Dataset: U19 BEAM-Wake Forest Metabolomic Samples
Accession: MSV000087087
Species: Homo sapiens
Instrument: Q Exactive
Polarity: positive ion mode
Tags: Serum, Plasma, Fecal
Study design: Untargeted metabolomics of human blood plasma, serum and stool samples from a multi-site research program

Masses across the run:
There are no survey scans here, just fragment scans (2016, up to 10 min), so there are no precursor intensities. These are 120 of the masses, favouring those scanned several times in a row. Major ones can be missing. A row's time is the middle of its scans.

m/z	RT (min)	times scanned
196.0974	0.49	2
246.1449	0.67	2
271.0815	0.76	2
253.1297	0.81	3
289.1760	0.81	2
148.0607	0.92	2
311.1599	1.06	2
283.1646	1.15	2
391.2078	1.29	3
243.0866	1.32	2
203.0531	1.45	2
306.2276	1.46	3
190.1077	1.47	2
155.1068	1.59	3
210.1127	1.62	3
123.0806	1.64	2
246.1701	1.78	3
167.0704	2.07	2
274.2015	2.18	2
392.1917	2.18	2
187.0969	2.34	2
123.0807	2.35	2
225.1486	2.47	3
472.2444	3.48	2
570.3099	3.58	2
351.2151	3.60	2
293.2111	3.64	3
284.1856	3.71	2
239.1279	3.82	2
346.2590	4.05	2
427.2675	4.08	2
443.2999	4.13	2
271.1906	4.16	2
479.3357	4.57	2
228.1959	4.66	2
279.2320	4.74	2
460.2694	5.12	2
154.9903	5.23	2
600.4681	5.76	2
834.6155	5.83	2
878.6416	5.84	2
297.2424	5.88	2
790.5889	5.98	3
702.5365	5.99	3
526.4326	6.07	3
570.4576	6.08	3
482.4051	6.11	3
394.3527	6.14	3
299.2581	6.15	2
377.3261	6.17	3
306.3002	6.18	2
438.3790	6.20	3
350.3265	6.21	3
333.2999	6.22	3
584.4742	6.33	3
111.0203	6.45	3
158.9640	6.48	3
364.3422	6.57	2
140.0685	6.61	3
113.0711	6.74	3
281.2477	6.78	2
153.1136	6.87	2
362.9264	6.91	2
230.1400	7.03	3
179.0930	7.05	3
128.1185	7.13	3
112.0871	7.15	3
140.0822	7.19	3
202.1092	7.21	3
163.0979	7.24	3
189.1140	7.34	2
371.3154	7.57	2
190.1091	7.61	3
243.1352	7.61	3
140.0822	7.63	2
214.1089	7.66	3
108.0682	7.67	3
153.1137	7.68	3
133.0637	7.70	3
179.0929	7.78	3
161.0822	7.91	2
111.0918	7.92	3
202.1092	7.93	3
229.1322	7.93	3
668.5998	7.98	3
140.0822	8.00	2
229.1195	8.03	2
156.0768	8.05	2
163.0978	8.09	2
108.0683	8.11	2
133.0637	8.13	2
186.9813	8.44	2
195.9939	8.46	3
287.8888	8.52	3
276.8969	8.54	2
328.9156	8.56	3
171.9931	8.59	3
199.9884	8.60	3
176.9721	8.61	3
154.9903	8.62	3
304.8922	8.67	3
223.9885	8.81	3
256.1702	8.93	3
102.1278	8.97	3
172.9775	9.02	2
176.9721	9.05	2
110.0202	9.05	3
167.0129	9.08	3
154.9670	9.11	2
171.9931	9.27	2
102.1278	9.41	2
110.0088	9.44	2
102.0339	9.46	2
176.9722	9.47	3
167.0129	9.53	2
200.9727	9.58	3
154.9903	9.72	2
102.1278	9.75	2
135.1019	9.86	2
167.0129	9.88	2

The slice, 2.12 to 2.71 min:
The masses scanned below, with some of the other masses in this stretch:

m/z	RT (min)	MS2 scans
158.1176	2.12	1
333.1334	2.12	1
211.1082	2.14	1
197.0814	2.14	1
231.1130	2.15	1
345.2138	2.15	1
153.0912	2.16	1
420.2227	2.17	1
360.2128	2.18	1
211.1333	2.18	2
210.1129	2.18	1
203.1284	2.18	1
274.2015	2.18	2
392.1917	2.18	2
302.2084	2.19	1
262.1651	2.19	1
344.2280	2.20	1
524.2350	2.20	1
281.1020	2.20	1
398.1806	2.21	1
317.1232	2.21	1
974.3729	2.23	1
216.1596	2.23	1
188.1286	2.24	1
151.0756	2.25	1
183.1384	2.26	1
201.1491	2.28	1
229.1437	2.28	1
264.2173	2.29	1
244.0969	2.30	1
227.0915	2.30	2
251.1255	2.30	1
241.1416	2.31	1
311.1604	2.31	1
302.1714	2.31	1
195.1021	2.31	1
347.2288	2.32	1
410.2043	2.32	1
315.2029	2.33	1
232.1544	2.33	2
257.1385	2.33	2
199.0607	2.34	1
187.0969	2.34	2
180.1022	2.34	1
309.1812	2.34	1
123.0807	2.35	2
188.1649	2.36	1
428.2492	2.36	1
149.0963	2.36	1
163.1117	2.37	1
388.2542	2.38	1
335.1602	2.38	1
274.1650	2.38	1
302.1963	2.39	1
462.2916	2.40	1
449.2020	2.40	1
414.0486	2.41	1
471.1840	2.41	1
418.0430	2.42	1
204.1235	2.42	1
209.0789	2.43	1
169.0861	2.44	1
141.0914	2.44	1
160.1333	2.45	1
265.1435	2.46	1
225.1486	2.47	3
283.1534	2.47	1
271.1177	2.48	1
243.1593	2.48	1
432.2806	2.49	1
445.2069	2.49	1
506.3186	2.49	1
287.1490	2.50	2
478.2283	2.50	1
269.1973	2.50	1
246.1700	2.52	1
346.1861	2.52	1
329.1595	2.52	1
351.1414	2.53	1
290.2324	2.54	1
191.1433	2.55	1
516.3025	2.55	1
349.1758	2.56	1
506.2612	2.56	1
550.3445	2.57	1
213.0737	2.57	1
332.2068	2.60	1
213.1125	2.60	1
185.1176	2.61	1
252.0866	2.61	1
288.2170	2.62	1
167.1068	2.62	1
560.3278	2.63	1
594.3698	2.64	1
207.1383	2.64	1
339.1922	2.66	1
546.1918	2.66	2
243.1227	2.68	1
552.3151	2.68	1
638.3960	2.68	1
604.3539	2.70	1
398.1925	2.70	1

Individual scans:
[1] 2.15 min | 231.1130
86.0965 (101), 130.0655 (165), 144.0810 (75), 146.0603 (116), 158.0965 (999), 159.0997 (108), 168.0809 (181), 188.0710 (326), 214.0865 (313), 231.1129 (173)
Peaks explained: 188.0710 C11H10NO2+, 158.0965 C11H12N+. Level 2: Tetrahydroharman-3-carboxylic acid | C13H14N2O2 | [M+H]+ | CC1NC(C(=O)O)Cc2c1[nH]c1ccccc21. Compound class: Harmala alkaloids.

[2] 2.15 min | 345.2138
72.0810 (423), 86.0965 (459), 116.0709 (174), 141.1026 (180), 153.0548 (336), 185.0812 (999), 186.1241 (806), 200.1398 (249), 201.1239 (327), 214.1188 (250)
Fragments: 186.1241 C8H16N3O2+, 185.0812 C9H13O4+, 86.0965 C5H12N+. C15H29N4O5+; most likely C15H28N4O5 as [M+H]+. No structure assigned.

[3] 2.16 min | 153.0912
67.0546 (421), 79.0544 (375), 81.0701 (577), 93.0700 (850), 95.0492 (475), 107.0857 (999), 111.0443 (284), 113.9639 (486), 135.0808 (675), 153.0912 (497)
Fragments: 107.0857 C8H11+, 93.0700 C7H9+. The ion is C9H13O2+.

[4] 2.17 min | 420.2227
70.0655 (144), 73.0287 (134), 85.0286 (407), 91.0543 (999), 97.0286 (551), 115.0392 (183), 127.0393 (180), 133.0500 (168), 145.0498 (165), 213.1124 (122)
Peaks explained: 115.0392 C5H7O3+, 97.0286 C5H5O2+, 91.0543 C7H7+, 85.0286 C4H5O2+. C19H34NO9+; most likely C19H30O9 as [M+NH4]+. No structure assigned.

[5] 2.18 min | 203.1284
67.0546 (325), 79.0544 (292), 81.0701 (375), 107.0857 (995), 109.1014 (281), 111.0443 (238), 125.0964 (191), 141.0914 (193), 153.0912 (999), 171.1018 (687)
C10H19O4+; most likely C10H18O4 as [M+H]+. No structure assigned.

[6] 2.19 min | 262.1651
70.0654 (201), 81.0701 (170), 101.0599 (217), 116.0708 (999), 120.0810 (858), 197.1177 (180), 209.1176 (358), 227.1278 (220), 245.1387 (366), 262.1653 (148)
Assigned product ions: 245.1387 C12H21O5+, 227.1278 C12H19O4+, 209.1176 C12H17O3+, 101.0599 C5H9O2+. The ion is C12H24NO5+.

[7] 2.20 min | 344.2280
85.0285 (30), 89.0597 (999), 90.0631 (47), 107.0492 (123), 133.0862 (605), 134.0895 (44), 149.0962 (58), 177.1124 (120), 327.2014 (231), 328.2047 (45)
Assigned product ions: 327.2014 C14H31O8+, 177.1124 C8H17O4+, 149.0962 C10H13O+, 133.0862 C6H13O3+, 107.0492 C7H7O+, 89.0597 C4H9O2+. heptaethylene glycol, OCCOCCOCCOCCOCCOCCOCCO or a close isomer (C14H30O8, [M+NH4]+). Class: Organooxygen compounds.
Ranked candidates for C14H30O8 [M+NH4]+: heptaethylene glycol, OCCOCCOCCOCCOCCOCCOCCO: 48% | other: 52%

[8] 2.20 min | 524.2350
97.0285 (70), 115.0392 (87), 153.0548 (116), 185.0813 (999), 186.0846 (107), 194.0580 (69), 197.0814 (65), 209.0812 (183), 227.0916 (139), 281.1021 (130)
Peaks explained: 281.1021 C14H17O6+, 227.0916 C11H15O5+, 209.0812 C11H13O4+, 185.0813 C9H13O4+. C22H38NO13+; most likely C22H34O13 as [M+NH4]+. No structure assigned.

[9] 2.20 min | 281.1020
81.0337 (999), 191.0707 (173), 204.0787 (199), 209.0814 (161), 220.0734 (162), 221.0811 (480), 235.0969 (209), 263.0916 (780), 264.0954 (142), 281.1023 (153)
The ion is C14H17O6+.

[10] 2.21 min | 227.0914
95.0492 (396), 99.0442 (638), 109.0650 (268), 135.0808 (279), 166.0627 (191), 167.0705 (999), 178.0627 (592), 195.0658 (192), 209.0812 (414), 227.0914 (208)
Fragment formulas: 167.0705 C9H11O3+, 99.0442 C5H7O2+. The ion is C11H15O5+.

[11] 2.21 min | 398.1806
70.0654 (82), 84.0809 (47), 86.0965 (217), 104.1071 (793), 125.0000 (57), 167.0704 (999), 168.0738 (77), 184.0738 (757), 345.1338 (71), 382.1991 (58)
Ranked ion formulas (unconfirmed): C19H28NO8+, score 0.74. Assuming C19H28NO8+: assigned ions: 345.1338 C19H21O6+, 167.0704 C9H11O3+.

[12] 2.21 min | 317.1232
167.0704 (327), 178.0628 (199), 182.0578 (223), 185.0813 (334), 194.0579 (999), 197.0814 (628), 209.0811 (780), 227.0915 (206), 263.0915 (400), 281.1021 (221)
Fragments: 263.0915 C14H15O5+, 209.0811 C11H13O4+, 197.0814 C10H13O4+, 185.0813 C9H13O4+. C14H21O8+; most likely C14H20O8 as [M+H]+. No structure assigned.

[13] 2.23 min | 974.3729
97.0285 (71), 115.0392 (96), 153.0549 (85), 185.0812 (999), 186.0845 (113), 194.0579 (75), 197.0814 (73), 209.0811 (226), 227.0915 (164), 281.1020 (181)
Fragments: 281.1020 C14H17O6+, 227.0915 C11H15O5+, 209.0811 C11H13O4+, 185.0812 C9H13O4+. Best ion formula, uncertain: C40H64NO26+.

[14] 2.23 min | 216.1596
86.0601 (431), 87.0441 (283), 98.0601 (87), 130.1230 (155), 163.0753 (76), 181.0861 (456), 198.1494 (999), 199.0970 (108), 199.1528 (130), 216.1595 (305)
Assigned product ions: 198.1494 C11H20NO2+, 130.1230 C7H16NO+, 87.0441 C4H7O2+, 86.0601 C4H8NO+. C11H22NO3+; most likely C11H21NO3 as [M+H]+. No structure assigned.

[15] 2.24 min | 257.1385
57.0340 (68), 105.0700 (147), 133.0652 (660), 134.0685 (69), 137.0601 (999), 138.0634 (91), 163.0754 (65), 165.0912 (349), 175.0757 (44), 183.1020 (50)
Fragment formulas: 165.0912 C10H13O2+, 137.0601 C8H9O2+, 133.0652 C9H9O+, 105.0700 C8H9+. The ion is C13H21O5+.

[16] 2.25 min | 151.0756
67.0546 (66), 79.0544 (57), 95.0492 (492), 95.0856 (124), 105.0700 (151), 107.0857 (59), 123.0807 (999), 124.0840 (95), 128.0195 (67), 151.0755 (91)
Assigned ions: 123.0807 C8H11O+, 95.0492 C6H7O+. The ion is C9H11O2+.

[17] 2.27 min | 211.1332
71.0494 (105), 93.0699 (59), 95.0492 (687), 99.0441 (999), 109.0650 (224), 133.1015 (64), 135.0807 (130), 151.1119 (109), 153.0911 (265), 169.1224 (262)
Peaks explained: 169.1224 C10H17O2+, 153.0911 C9H13O2+, 99.0441 C5H7O2+, 95.0492 C6H7O+. The ion is C12H19O3+.

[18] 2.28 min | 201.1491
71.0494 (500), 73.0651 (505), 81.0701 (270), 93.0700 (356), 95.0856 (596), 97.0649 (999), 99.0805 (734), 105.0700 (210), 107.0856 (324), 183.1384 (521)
Fragments: 99.0805 C6H11O+, 97.0649 C6H9O+, 95.0856 C7H11+. The ion is C11H21O3+.

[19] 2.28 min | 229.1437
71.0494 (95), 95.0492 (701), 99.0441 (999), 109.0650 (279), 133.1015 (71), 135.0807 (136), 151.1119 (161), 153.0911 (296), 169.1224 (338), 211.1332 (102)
Fragments: 169.1224 C10H17O2+, 153.0911 C9H13O2+, 99.0441 C5H7O2+, 95.0492 C6H7O+. C12H21O4+; most likely C12H20O4 as [M+H]+. No structure assigned.

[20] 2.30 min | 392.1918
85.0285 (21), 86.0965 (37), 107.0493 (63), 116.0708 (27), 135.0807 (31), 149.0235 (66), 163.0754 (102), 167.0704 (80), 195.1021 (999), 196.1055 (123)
Fragment formulas: 195.1021 C11H15O3+, 167.0704 C9H11O3+, 163.0754 C10H11O2+. C17H30NO9+; most likely C17H26O9 as [M+NH4]+. No structure assigned.

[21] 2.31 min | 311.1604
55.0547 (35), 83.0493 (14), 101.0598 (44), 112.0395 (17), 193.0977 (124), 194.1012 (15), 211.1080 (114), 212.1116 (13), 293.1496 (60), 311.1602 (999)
Assigned product ions: 293.1496 C15H21N2O4+, 211.1080 C10H15N2O3+, 193.0977 C10H13N2O2+. Best ion formula, uncertain: C15H23N2O5+.
Ranked candidates for C15H22N2O5 [M+H]+: 5-[[3-(4-carboxybutoxy)-2-pyridinyl]amino]pentanoic acid, O=C(O)CCCCNc1ncccc1OCCCCC(=O)O: 31% | O=C(O)CCCCN(CCCCC(=O)O)c1ncccc1O (in silico): 3% | other: 66%

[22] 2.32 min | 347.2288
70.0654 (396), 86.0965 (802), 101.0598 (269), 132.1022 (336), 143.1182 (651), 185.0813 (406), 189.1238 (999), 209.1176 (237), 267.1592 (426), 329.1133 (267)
Ranked ion formulas (unconfirmed): C15H31N4O5+, score 0.52. Top candidate: [M+H]+ of C15H30N4O5. Assuming C15H31N4O5+: assigned ions: 189.1238 C8H17N2O3+, 143.1182 C7H15N2O+, 86.0965 C5H12N+.

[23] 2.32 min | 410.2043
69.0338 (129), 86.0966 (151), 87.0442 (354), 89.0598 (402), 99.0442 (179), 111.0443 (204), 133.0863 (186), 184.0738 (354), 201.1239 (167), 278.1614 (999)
Losses from the precursor: C5H8O4 to 278.1614. Small ions: 133.0863 C6H13O3+, 111.0443 C6H7O2+, 99.0442 C5H7O2+, 89.0598 C4H9O2+, 87.0442 C4H7O2+. Commonly read as 133.0863 (polyethylene glycol unit), 89.0598 (polyethylene glycol unit), though other structures fit.

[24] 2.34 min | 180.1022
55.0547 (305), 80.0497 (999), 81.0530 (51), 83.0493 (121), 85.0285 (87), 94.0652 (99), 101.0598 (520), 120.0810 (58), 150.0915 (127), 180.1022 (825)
Peaks explained: 150.0915 C9H12NO+, 101.0598 C5H9O2+, 94.0652 C6H8N+, 83.0493 C5H7O+, 80.0497 C5H6N+, 55.0547 C4H7+. The ion is C10H14NO2+.

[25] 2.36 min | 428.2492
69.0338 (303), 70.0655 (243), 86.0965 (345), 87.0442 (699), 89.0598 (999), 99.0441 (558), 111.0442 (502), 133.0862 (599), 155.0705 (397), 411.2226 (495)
Assigned ions: 133.0862 C6H13O3+, 99.0441 C5H7O2+, 89.0598 C4H9O2+, 87.0442 C4H7O2+. The ion is C18H38NO10+.

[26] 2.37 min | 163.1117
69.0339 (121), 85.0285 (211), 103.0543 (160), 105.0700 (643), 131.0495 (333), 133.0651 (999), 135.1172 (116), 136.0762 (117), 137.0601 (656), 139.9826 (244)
Assigned ions: 133.0651 C9H9O+, 105.0700 C8H9+, 103.0543 C8H7+. C11H15O+; most likely C11H14O as [M+H]+. No structure assigned.
Ranked candidates for C11H14O [M+H]+: CC1=CC2=CC(=O)CCC2CC1: 47% | 8,9-Dehydrothymol methyl ether, C=C(C)c1ccc(C)cc1OC: 14% | 1-methoxy-2-methyl-3-(prop-1-en-2-yl)benzene, C=C(C)c1cccc(OC)c1C: 9% | other: 30%

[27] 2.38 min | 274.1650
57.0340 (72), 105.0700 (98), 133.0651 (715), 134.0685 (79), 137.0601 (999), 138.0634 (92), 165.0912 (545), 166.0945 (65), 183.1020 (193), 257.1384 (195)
Assigned product ions: 257.1384 C13H21O5+, 183.1020 C10H15O3+, 165.0912 C10H13O2+, 137.0601 C8H9O2+, 133.0651 C9H9O+, 105.0700 C8H9+. The ion is C13H24NO5+.

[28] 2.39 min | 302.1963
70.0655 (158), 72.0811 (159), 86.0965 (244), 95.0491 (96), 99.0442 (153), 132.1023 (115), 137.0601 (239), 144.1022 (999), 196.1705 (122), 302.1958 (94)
Fragments: 144.1022 C7H14NO2+, 137.0601 C8H9O2+, 99.0442 C5H7O2+, 86.0965 C5H12N+, 72.0811 C4H10N+, 70.0655 C4H8N+. C15H28NO5+; most likely C15H27NO5 as [M+H]+. No structure assigned.

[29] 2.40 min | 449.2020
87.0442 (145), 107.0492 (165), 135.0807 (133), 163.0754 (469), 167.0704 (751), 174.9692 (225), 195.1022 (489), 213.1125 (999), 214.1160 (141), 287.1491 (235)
Losses from the precursor: C6H10O5 to 287.1491. Small ions: 135.0807 C9H11O+, 107.0492 C7H7O+, 87.0442 C4H7O2+.

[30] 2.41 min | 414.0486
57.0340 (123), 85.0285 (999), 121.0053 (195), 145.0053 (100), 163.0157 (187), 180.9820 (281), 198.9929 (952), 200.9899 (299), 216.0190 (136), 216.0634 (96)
Fragments: 198.9929 C6H9Cl2O3+, 85.0285 C4H5O2+. C12H19Cl3O8, [M+NH4]+: Sucralose or an isomer (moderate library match). OCC1OC(OC2(CCl)OC(CCl)C(O)C2O)C(O)C(O)C1Cl. Compound class: Organic oxygen compounds / Organooxygen compounds.

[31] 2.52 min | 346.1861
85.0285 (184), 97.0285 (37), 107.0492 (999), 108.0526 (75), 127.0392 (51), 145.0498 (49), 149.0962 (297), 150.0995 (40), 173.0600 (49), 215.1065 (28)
Fragment formulas: 173.0600 C11H9O2+, 149.0962 C10H13O+, 145.0498 C6H9O4+, 127.0392 C6H7O3+, 107.0492 C7H7O+, 85.0285 C4H5O2+. [M+NH4]+ of C16H24O7; probably Rhododendrin, CC(CCc1ccc(O)cc1)OC1OC(CO)C(O)C(O)C1O or a near isomer. Class: Fatty Acyls.

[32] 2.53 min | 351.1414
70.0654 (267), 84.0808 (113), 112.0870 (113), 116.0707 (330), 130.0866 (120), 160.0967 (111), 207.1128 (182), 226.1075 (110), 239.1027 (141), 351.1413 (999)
Comes out with scan 31, and together they fit one molecule, C16H24O7, as [M+NH4]+ there and [M+Na]+ here. From this scan alone: Ranked ion formulas (unconfirmed): C14H19N6O5+, score 0.59. Top candidate: [M+H]+ of C14H18N6O5. Assuming C14H19N6O5+: fragment formulas: 239.1027 C11H15N2O4+, 207.1128 C11H15N2O2+, 130.0866 C6H12NO2+, 116.0707 C5H10NO2+, 84.0808 C5H10N+, 70.0654 C4H8N+.

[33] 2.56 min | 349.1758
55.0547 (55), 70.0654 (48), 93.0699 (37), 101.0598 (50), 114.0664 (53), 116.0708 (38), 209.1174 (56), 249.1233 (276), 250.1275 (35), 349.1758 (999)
C18H25N2O5+; most likely C18H24N2O5 as [M+H]+. No structure assigned. This scan alone may not settle the call.

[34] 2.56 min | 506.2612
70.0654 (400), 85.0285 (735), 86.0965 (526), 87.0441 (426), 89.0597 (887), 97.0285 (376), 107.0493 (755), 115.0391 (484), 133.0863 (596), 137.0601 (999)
Best ion formula, uncertain: C24H36N5O7+. The call may need more than this one scan.
Ranked candidates for C24H35N5O7 [M+H]+: CC(N)C(=O)NC(C)C(=O)NC(Cc1ccccc1)C(=O)N1CCCC1C(=O)NC(C(=O)O)C(C)O (in silico): 11% | other: 89%

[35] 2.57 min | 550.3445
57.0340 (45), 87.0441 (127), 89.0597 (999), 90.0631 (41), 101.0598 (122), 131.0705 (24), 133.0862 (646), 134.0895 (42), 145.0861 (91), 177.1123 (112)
Assigned ions: 133.0862 C6H13O3+, 101.0598 C5H9O2+, 89.0597 C4H9O2+, 87.0441 C4H7O2+. [M+NH4]+ of C23H48O13; a weak lead is OCCOCCOCCOCC(COCCOCCO)(COCCOCCO)COCCOCCO or something close to it.

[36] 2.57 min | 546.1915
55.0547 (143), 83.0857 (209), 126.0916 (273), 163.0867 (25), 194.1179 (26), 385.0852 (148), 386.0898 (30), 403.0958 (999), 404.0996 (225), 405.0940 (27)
Small ions: 126.0916 C7H12NO+, 83.0857 C6H11+, 55.0547 C4H7+.

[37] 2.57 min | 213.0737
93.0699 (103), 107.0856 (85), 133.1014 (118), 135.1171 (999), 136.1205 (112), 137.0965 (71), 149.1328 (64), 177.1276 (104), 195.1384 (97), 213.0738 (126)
Best ion formula, uncertain: C8H14NaO5+. The call may need more than this one scan. Much of the strong signal is not assigned to this ion.

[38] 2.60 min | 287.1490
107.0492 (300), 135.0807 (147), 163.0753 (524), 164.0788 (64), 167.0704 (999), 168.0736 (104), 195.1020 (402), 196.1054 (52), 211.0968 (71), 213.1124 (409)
Fragment formulas: 213.1124 C11H17O4+, 211.0968 C11H15O4+, 195.1020 C11H15O3+, 167.0704 C9H11O3+, 135.0807 C9H11O+, 107.0492 C7H7O+. C14H23O6+; most likely C14H22O6 as [M+H]+. No structure assigned.
Ranked candidates for C14H22O6 [M+H]+: COc1cc(CCCO)cc(OC)c1OC(CO)CO: 14% | other: 86%

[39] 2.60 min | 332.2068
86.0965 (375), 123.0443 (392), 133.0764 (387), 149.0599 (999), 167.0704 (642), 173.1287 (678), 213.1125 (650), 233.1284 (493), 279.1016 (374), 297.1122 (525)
Assigned ions: 213.1125 C11H17O4+, 149.0599 C9H9O2+. Best ion formula, uncertain: C16H30NO6+.

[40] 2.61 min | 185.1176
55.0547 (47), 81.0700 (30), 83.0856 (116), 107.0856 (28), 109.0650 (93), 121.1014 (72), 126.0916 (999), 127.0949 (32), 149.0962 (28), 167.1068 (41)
Assigned ions: 167.1068 C10H15O2+, 121.1014 C9H13+, 109.0650 C7H9O+, 83.0856 C6H11+, 55.0547 C4H7+. C10H17O3+; most likely C10H16O3 as [M+H]+. No structure assigned. Much of the strong signal is not assigned to this ion.

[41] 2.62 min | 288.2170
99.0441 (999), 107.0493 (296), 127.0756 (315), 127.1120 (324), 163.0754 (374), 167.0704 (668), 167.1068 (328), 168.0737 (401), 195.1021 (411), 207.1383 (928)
Fragments: 207.1383 C13H19O2+, 99.0441 C5H7O2+. Best ion formula, uncertain: C15H30NO4+.

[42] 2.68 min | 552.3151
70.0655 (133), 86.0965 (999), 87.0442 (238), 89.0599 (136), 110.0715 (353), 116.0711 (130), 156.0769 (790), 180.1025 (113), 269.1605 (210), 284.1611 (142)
Small ions: 156.0769 C6H10N3O2+, 110.0715 C5H8N3+, 89.0599 C4H9O2+, 87.0442 C4H7O2+, 86.0965 C5H12N+. Commonly read as 110.0715 (histidine immonium), 86.0965 (leucine or isoleucine immonium), though other structures fit.

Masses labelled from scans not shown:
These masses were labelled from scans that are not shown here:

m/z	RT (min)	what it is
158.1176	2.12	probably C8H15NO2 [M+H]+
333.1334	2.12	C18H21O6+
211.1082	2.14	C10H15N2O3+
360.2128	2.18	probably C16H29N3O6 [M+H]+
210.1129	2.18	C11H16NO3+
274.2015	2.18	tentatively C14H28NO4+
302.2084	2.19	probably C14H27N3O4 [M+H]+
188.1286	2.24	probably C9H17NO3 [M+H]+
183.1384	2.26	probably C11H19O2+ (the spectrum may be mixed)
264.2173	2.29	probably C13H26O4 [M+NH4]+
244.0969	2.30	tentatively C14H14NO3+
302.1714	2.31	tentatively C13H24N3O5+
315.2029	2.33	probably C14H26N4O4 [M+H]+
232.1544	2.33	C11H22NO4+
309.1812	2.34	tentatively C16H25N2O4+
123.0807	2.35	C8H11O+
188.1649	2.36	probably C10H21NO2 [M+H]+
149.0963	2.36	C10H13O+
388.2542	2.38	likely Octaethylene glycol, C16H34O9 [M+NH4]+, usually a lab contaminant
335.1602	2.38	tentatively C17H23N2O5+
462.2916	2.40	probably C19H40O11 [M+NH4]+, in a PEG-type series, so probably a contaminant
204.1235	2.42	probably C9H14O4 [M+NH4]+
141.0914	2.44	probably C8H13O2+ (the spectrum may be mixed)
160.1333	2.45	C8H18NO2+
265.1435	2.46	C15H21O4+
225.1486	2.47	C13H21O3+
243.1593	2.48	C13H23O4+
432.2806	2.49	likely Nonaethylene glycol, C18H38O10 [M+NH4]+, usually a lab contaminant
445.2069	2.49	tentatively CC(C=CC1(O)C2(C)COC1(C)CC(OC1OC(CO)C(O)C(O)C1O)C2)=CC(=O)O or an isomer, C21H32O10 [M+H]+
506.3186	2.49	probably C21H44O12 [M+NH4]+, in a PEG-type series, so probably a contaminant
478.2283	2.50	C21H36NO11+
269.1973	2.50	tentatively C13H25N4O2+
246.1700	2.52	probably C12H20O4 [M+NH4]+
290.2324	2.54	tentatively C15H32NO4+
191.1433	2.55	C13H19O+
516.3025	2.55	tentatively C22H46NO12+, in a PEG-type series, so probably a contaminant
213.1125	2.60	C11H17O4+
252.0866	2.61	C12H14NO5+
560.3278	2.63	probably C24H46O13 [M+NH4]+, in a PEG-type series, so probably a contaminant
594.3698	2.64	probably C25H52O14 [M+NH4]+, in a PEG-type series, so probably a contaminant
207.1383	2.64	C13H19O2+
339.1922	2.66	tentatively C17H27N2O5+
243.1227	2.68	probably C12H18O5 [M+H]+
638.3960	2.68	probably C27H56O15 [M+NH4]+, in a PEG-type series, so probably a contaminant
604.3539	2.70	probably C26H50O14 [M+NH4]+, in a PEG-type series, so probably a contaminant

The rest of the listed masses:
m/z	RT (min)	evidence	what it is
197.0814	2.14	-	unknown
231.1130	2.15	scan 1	putatively Tetrahydroharman-3-carboxylic acid, C13H14N2O2 [M+H]+
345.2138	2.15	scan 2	probably C15H28N4O5 [M+H]+
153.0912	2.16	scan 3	C9H13O2+
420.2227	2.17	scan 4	probably C19H30O9 [M+NH4]+
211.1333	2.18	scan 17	C12H19O3+
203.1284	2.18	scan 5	probably C10H18O4 [M+H]+
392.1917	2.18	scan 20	probably C17H26O9 [M+NH4]+
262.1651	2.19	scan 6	C12H24NO5+
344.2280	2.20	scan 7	heptaethylene glycol or an isomer, C14H30O8 [M+NH4]+, usually a lab contaminant
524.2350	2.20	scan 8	probably C22H34O13 [M+NH4]+
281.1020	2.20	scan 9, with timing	probably [M+H-2H2O]+ of the molecule that gives 317.1232 (C14H20O8)
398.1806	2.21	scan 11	unknown
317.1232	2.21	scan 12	probably C14H20O8 [M+H]+
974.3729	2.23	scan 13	tentatively C40H64NO26+
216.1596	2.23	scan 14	probably C11H21NO3 [M+H]+
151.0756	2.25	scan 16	C9H11O2+
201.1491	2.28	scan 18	C11H21O3+
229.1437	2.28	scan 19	probably C12H20O4 [M+H]+
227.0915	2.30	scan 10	C11H15O5+
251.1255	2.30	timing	probably [M+Na]+ of the molecule that gives 229.1437 (C12H20O4)
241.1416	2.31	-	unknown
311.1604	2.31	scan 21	tentatively C15H23N2O5+
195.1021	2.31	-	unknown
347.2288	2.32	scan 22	unknown
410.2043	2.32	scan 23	unknown
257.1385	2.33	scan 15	C13H21O5+
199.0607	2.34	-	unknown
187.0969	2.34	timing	probably [M+H]+ of the molecule that gives 204.1235 (C9H14O4)
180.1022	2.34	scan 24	C10H14NO2+
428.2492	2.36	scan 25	C18H38NO10+, in a PEG-type series, so probably a contaminant
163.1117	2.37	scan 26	probably C11H14O [M+H]+
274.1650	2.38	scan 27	C13H24NO5+
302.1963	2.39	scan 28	probably C15H27NO5 [M+H]+
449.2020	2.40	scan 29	unknown
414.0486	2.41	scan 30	tentatively Sucralose or an isomer, C12H19Cl3O8 [M+NH4]+
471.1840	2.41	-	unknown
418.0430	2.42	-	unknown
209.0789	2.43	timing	probably [M+Na]+ of the molecule that gives 204.1235 (C9H14O4)
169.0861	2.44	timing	probably [M+H-H2O]+ of the molecule that gives 204.1235 (C9H14O4)
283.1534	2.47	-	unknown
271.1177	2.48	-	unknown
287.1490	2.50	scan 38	probably C14H22O6 [M+H]+
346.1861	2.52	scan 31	likely Rhododendrin or an isomer, C16H24O7 [M+NH4]+
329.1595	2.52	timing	probably [M+H]+ of the molecule that gives 346.1861 (likely Rhododendrin or an isomer)
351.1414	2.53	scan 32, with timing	probably [M+Na]+ of the molecule that gives 346.1861 (likely Rhododendrin or an isomer)
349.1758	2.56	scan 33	probably C18H24N2O5 [M+H]+
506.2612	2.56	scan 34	tentatively C24H36N5O7+
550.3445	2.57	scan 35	tentatively OCCOCCOCCOCC(COCCOCCO)(COCCOCCO)COCCOCCO or an isomer, C23H48O13 [M+NH4]+, usually a lab contaminant
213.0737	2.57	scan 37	tentatively C8H14NaO5+ (the spectrum may be mixed)
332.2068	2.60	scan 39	tentatively C16H30NO6+
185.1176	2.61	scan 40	probably C10H16O3 [M+H]+ (the spectrum may be mixed)
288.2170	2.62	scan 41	tentatively C15H30NO4+
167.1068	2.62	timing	probably [M+H-H2O]+ of the molecule that gives 185.1176 (C10H16O3)
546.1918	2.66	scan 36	unknown
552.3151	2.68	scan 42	unknown
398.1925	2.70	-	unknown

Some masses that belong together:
- At 2.21 min, 2 masses probably come from one molecule, C14H20O8: 317.1232 [M+H]+ and 281.1020 [M+H-2H2O]+.
- At 2.28 min, 2 masses probably come from one molecule, C12H20O4: 229.1437 [M+H]+ and 251.1255 [M+Na]+.
- At 2.42 min, 4 masses probably come from one molecule, C9H14O4: 204.1235 [M+NH4]+, 187.0969 [M+H]+, 209.0789 [M+Na]+ and 169.0861 [M+H-H2O]+.
- At 2.52 min, 3 masses probably come from one molecule, likely Rhododendrin or an isomer (C16H24O7): 346.1861 [M+NH4]+, 329.1595 [M+H]+ and 351.1414 [M+Na]+.
- At 2.61 min, 2 masses probably come from one molecule, C10H16O3: 185.1176 [M+H]+ and 167.1068 [M+H-H2O]+.